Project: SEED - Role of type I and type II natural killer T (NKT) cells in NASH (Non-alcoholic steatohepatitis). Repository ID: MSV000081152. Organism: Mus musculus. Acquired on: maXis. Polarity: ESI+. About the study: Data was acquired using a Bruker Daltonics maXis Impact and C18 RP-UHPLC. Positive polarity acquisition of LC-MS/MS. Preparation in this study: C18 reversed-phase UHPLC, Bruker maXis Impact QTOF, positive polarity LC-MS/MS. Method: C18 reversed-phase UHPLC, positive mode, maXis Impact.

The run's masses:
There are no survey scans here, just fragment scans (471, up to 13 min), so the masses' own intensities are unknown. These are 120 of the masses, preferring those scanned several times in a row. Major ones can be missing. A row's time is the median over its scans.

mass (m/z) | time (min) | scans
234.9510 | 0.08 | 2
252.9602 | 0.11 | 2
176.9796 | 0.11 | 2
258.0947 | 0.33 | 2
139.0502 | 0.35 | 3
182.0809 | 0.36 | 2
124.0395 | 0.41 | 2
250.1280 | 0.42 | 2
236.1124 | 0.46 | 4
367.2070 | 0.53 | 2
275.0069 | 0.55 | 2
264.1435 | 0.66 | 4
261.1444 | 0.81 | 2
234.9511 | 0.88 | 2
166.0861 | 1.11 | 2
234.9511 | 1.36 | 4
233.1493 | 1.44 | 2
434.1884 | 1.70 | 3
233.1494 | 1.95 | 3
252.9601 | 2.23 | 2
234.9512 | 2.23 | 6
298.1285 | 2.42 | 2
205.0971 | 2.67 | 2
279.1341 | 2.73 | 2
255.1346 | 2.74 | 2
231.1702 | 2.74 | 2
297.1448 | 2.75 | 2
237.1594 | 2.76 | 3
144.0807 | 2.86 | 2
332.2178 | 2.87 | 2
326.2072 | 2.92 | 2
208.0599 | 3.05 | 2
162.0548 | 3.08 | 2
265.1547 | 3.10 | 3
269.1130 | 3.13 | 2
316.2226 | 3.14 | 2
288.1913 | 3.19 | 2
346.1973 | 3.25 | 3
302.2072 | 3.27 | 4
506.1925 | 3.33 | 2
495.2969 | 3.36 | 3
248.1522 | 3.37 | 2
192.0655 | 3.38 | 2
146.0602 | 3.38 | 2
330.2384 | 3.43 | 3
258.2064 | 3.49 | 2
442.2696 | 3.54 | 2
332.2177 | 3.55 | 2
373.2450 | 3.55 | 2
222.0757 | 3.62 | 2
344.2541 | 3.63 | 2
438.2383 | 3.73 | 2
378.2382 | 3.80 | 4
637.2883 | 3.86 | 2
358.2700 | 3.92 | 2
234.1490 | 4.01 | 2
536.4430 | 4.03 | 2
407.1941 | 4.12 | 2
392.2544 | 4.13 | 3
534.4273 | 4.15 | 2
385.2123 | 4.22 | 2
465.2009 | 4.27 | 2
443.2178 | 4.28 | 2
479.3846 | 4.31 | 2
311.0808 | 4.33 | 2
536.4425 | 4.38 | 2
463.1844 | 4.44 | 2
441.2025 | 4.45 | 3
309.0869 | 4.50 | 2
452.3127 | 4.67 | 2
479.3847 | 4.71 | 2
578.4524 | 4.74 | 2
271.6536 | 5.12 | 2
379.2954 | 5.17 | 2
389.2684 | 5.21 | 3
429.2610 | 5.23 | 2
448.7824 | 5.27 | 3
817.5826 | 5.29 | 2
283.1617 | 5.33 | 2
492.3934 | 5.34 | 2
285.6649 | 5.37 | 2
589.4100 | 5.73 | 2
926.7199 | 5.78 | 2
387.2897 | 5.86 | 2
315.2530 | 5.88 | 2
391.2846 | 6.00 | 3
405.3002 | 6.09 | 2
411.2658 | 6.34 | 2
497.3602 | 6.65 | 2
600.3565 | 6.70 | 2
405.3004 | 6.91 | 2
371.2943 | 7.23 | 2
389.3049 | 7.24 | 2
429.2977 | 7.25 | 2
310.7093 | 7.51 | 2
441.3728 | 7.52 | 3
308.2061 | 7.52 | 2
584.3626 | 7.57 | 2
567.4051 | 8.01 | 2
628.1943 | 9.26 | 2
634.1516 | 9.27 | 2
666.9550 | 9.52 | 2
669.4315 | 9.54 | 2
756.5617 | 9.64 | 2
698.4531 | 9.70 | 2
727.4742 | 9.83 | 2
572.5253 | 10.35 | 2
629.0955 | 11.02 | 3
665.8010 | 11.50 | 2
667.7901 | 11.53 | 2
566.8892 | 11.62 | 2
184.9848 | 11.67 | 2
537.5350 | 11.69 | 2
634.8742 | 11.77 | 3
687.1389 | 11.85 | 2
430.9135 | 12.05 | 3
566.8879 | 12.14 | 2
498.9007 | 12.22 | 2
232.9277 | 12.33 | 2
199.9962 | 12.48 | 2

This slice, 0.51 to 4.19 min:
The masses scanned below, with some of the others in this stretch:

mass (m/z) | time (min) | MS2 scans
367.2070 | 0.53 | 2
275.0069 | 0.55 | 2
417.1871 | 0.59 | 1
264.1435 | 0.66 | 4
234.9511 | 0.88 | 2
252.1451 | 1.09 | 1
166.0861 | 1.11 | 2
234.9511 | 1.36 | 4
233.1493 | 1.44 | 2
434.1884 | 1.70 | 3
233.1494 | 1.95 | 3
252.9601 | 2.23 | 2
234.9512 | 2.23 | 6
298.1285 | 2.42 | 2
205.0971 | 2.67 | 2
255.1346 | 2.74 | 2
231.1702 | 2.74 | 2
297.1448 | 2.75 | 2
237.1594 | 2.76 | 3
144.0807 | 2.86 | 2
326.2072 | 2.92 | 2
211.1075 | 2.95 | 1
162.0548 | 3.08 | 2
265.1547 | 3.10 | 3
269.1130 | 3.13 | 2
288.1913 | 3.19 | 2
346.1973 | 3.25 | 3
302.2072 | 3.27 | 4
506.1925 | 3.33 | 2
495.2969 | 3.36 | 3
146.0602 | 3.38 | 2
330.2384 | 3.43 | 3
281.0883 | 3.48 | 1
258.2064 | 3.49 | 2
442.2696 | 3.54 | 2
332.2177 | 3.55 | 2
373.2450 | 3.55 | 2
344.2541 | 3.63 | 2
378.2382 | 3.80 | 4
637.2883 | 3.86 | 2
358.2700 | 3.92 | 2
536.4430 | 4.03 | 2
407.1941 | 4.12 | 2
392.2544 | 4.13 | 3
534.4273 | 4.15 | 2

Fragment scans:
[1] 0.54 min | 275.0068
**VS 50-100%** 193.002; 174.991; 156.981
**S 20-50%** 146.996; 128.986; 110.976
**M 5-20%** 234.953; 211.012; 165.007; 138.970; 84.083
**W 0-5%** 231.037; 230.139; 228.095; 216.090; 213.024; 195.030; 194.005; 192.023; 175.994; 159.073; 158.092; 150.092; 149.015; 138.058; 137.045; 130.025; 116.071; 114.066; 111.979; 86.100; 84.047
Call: Likely metal adduct ion. Confidence 0.84.

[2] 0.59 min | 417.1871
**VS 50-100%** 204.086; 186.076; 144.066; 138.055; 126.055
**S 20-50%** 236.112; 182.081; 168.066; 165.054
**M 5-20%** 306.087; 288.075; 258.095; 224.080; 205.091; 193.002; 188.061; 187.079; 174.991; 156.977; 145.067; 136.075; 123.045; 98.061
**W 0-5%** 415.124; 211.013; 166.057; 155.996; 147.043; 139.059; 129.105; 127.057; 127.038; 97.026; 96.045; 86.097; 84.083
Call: Small ions: 168.066 C8H10NO3+, 144.066 C6H10NO3+, 138.055 C7H8NO2+, 126.055 C6H8NO2+, 123.045 C7H7O2+, 98.061 C5H8NO+.

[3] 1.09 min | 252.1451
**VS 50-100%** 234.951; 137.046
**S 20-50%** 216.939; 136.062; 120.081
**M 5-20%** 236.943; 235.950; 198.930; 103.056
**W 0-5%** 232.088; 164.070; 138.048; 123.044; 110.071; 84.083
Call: Small ions: 137.046 C5H5N4O+.

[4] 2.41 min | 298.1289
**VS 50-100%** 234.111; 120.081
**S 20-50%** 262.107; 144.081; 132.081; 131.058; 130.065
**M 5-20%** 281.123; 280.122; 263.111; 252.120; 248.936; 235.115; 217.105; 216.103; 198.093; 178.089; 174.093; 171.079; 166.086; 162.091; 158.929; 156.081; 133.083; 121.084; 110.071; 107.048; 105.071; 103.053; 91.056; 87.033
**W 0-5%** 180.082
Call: Likely formula C14H19NO6 ([M+H]+, ion C14H20NO6+). Confidence 0.98.
Chance of each structure for C14H19NO6 [M+H]+: O=C(O)C(Cc1ccccc1)NCC1(O)OCC(O)C1O 0.28; O=CC(NC(Cc1ccccc1)C(=O)O)C(O)C(O)CO (in silico) 0.05; O=C(O)C(Cc1ccccc1)N=CC(O)C(O)C(O)CO (in silico) 0.03; none of these 0.64
Peak assignments: 262.107 C14H16NO4+ (loss of 2 H2O); 180.082 C13H10N+; 166.086 C9H12NO2+; 162.091 C10H12NO+; 156.081 C11H10N+; 144.081 C10H10N+; 132.081 C9H10N+; 130.065 C9H8N+; 120.081 C8H10N+; 107.048 C7H7O+; 105.071 C8H9+; 103.053 C8H7+

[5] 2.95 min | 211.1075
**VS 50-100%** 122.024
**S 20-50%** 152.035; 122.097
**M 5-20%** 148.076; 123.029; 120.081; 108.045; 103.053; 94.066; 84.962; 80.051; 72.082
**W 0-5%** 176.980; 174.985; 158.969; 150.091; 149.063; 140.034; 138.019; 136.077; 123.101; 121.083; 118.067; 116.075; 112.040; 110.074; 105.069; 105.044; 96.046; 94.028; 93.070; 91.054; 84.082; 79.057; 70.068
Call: Ion formula probably C10H15N2O3+. This spectrum alone may not be enough to confirm it. Confidence 0.82.
Peak assignments: 152.035 C7H6NO3+ (loss of C3H9N); 148.076 C9H10NO+ (loss of CH5NO2); 122.097 C8H12N+ (loss of C2H3NO3); 122.024 C6H4NO2+ (loss of C4H11NO); 120.081 C8H10N+ (loss of C2H5NO3); 108.045 C6H6NO+; 94.028 C5H4NO+

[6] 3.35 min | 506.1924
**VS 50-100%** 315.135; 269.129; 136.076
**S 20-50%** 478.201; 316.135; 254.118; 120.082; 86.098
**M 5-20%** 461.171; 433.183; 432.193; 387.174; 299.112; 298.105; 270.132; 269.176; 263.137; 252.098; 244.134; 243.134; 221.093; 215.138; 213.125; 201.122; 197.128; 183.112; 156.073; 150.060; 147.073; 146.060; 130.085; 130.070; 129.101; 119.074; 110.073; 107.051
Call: Likely formula C27H27N3O7 ([M+H]+, ion C27H28N3O7+). A better scan would help confirm this. Confidence 0.92.
Chance of each structure for C27H27N3O7 [M+H]+: NC1Cc2ccc(O)c(c2)Oc2ccc(cc2)CC(C(=O)O)NC(=O)C(Cc2ccc(O)cc2)NC1=O (in silico) 0.13; none of these 0.87
Peak assignments: 461.171 C26H25N2O6+ (loss of CH3NO); 432.193 C25H26N3O4+ (loss of C2H2O3); 315.135 C17H19N2O4+; 298.105 C14H18O7+•; 269.129 C16H17N2O2+; 254.118 C16H16NO2+; 252.098 C11H14N3O4+; 244.134 C15H18NO2+; 243.134 C11H19N2O4+; 221.093 C11H13N2O3+; 197.128 C10H17N2O2+; 183.112 C9H15N2O2+; 146.060 C9H8NO+; 136.076 C8H10NO+; 120.082 C8H10N+; 119.074 C8H9N+•

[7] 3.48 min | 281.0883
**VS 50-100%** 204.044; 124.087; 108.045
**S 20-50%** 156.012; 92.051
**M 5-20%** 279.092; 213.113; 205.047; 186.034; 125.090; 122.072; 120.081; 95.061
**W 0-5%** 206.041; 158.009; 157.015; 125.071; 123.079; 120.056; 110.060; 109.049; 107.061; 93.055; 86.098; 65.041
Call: Small ions: 122.072 C6H8N3+, 120.081 C8H10N+, 108.045 C6H6NO+.

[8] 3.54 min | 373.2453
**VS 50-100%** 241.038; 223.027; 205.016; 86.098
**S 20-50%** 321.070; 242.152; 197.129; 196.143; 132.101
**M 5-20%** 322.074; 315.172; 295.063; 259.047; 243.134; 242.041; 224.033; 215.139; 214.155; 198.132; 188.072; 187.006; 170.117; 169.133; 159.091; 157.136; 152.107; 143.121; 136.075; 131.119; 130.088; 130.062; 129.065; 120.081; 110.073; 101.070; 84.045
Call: Composition C17H33N4O5+; not identified further. A better scan would help confirm this.

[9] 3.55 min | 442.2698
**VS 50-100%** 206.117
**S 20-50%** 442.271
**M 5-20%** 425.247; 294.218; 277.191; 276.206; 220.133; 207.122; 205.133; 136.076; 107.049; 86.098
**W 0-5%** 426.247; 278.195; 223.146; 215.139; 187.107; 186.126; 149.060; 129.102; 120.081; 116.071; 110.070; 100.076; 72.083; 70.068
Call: Likely formula C25H35N3O4 ([M+H]+, ion C25H36N3O4+). Confidence 0.83.
Chance of each structure for C25H35N3O4 [M+H]+: O=C(CCc1ccc(O)cc1)NCCCCNCCCNC(=O)CCc1ccc(O)cc1 (in silico) 0.09; NCCCCN(CCCNC(=O)CCc1ccc(O)cc1)C(=O)CCc1ccc(O)cc1 (in silico) 0.08; none of these 0.83
Peak assignments: 442.271 precursor; 294.218 C16H28N3O2+; 277.191 C16H25N2O2+; 276.206 C16H26N3O+; 220.133 C13H18NO2+; 206.117 C12H16NO2+; 205.133 C12H17N2O+; 149.060 C9H9O2+; 136.076 C8H10NO+; 107.049 C7H7O+

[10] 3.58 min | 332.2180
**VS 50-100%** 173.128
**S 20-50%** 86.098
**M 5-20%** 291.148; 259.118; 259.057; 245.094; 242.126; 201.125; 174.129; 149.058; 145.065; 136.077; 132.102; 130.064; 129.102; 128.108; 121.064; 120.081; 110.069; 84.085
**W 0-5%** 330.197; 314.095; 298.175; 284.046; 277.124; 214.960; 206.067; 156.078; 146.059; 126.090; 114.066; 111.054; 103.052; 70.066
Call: Likely formula C15H29N3O5 ([M+H]+, ion C15H30N3O5+). A better scan would help confirm this. Confidence 0.93.
Peak assignments: 298.175 C14H24N3O4+; 173.128 C8H17N2O2+; 156.078 C6H10N3O2+; 146.059 C9H8NO+; 145.065 C10H9O+; 132.102 C6H14NO2+; 129.102 C6H13N2O+; 120.081 C8H10N+; 114.066 C4H8N3O+

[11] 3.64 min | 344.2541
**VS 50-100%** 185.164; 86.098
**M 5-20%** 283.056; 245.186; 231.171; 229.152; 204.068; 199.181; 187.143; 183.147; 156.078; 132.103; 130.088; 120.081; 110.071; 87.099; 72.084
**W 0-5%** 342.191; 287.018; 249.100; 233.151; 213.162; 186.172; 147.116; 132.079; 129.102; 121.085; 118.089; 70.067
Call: Composition C17H34N3O4+; not identified further. A better scan would help confirm this.

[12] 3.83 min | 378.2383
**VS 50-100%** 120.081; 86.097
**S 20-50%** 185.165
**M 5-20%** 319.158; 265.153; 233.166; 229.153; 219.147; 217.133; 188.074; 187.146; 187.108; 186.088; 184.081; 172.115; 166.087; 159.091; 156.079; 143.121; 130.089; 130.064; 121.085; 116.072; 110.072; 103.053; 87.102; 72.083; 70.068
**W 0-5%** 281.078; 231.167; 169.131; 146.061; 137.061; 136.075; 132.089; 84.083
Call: Tentatively Phe-Leu-Val, CC(C)CC(NC(=O)C(N)Cc1ccccc1)C(=O)NC(C(=O)O)C(C)C or a related isomer (C20H31N3O4, [M+H]+). Confidence 0.52.
Peak assignments: 233.166 C14H21N2O+; 217.133 C13H17N2O+; 187.108 C8H15N2O3+; 186.088 C7H12N3O3+; 185.165 C10H21N2O+; 166.087 C9H12NO2+; 159.091 C10H11N2+; 136.075 C8H10NO+; 120.081 C8H10N+; 116.072 C5H10NO2+; 110.072 C5H8N3+; 86.097 C5H12N+

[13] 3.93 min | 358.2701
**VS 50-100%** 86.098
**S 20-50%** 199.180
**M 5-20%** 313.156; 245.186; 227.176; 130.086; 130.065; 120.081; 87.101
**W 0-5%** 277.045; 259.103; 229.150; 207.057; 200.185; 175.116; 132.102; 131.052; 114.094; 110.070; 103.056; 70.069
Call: Composition C18H36N3O4+; not identified further. A better scan would help confirm this. Some main peaks are unassigned, so the spectrum may be mixed.

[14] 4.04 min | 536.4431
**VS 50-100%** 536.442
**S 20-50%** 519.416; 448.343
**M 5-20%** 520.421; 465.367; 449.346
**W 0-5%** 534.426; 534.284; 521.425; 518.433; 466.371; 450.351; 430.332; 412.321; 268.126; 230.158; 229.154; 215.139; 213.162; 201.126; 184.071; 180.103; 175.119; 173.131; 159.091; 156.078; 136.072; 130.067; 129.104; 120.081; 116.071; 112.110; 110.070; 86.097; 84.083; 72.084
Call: Likely formula C31H57N3O4 ([M+H]+, ion C31H58N3O4+). Confidence 0.85.
Chance of each structure for C31H57N3O4 [M+H]+: CC(CCC(=O)NCCCNCCCCN)C1CCC2C3C(O)C(O)C4CC(O)CCC4(C)C3CCC12C (in silico) 0.13; Spermidine-CA, CC(CCC(=O)NCCCNCCCCN)C1CCC2C3C(O)CC4CC(O)CCC4(C)C3CC(O)C12C (in silico) 0.03; none of these 0.84
Peak assignments: 536.442 precursor; 519.416 C31H55N2O4+ (loss of NH3); 448.343 C27H46NO4+ (loss of C4H12N2); 180.103 C10H14NO2+; 159.091 C10H11N2+; 136.072 C3H10N3O3+; 120.081 C8H10N+; 86.097 C5H12N+

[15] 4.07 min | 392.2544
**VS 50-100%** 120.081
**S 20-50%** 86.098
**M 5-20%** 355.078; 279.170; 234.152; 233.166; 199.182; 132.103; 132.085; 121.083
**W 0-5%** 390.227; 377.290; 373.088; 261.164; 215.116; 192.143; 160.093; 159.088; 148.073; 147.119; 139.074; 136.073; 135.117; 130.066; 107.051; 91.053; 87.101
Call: Likely formula C21H33N3O4 ([M+H]+, ion C21H34N3O4+). A better scan would help confirm this. Confidence 0.85.
Peak assignments: 279.170 C15H23N2O3+; 199.182 C11H23N2O+; 120.081 C8H10N+

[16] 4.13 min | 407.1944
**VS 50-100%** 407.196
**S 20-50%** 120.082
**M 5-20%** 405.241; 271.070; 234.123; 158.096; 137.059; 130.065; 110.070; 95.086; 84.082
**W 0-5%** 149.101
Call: Likely formula C22H28N2O4 ([M+Na]+, ion C22H28N2NaO4+). This ion alone may not settle the call. Confidence 0.92.
Peak assignments: 407.196 precursor; 271.070 C12H12N2NaO4+; 158.096 C11H12N+; 137.059 C8H9O2+; 130.065 C9H8N+; 95.086 C7H11+; 84.082 C5H10N+

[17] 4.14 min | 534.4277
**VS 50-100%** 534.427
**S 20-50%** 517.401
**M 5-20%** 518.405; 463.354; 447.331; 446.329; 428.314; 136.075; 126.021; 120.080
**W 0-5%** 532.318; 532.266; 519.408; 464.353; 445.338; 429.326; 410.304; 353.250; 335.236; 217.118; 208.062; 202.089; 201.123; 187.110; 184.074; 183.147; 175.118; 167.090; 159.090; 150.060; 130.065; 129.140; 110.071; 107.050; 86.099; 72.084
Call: Ion formula probably C31H56N3O4+. A better scan would help confirm this.

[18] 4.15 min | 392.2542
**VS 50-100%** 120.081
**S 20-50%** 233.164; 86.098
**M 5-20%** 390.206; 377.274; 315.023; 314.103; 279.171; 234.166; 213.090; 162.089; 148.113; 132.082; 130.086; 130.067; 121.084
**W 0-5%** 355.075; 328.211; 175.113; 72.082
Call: Likely formula C21H33N3O4 ([M+H]+, ion C21H34N3O4+). A better scan would help confirm this. Confidence 0.85.
Peak assignments: 279.171 C15H23N2O3+; 130.086 C6H12NO2+; 120.081 C8H10N+; 72.082 C4H10N+

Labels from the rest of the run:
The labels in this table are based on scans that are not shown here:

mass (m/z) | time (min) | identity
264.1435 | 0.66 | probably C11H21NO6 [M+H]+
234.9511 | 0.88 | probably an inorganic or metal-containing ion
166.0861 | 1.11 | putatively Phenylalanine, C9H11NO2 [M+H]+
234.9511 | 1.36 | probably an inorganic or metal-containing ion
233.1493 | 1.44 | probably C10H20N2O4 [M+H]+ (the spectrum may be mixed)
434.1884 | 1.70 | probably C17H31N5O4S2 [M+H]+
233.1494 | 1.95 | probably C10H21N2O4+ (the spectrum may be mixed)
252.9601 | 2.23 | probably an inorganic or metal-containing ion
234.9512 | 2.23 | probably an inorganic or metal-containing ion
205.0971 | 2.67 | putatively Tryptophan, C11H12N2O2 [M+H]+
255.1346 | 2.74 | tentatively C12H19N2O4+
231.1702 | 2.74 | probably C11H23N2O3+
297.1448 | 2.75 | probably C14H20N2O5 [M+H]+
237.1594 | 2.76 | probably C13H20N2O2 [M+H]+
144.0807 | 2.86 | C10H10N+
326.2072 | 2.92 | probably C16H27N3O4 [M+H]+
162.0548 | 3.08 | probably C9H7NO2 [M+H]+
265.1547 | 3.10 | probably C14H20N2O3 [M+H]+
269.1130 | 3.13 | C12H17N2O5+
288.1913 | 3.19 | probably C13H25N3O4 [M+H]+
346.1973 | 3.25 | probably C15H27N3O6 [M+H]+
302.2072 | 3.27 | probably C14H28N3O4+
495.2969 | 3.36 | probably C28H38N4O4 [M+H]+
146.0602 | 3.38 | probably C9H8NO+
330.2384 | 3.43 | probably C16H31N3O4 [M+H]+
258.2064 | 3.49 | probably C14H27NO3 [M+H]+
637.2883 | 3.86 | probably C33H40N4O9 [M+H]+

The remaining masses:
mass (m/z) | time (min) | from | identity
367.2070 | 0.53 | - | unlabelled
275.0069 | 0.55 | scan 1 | probably a metal adduct ion
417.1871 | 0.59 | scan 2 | unlabelled
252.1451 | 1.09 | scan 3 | unlabelled
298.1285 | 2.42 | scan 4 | probably C14H19NO6 [M+H]+
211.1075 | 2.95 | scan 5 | tentatively C10H15N2O3+
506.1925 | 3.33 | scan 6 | probably C27H27N3O7 [M+H]+
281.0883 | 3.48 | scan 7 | unlabelled
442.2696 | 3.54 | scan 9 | probably C25H35N3O4 [M+H]+
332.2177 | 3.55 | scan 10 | probably C15H29N3O5 [M+H]+
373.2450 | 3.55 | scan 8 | probably C17H33N4O5+
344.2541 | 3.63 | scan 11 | probably C17H34N3O4+
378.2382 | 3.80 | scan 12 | tentatively Phe-Leu-Val or an isomer, C20H31N3O4 [M+H]+
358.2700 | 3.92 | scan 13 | probably C18H36N3O4+ (the spectrum may be mixed)
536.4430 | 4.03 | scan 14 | probably C31H57N3O4 [M+H]+
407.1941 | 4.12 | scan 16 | probably C22H28N2O4 [M+Na]+
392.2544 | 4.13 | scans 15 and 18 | probably C21H33N3O4 [M+H]+
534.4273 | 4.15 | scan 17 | tentatively C31H56N3O4+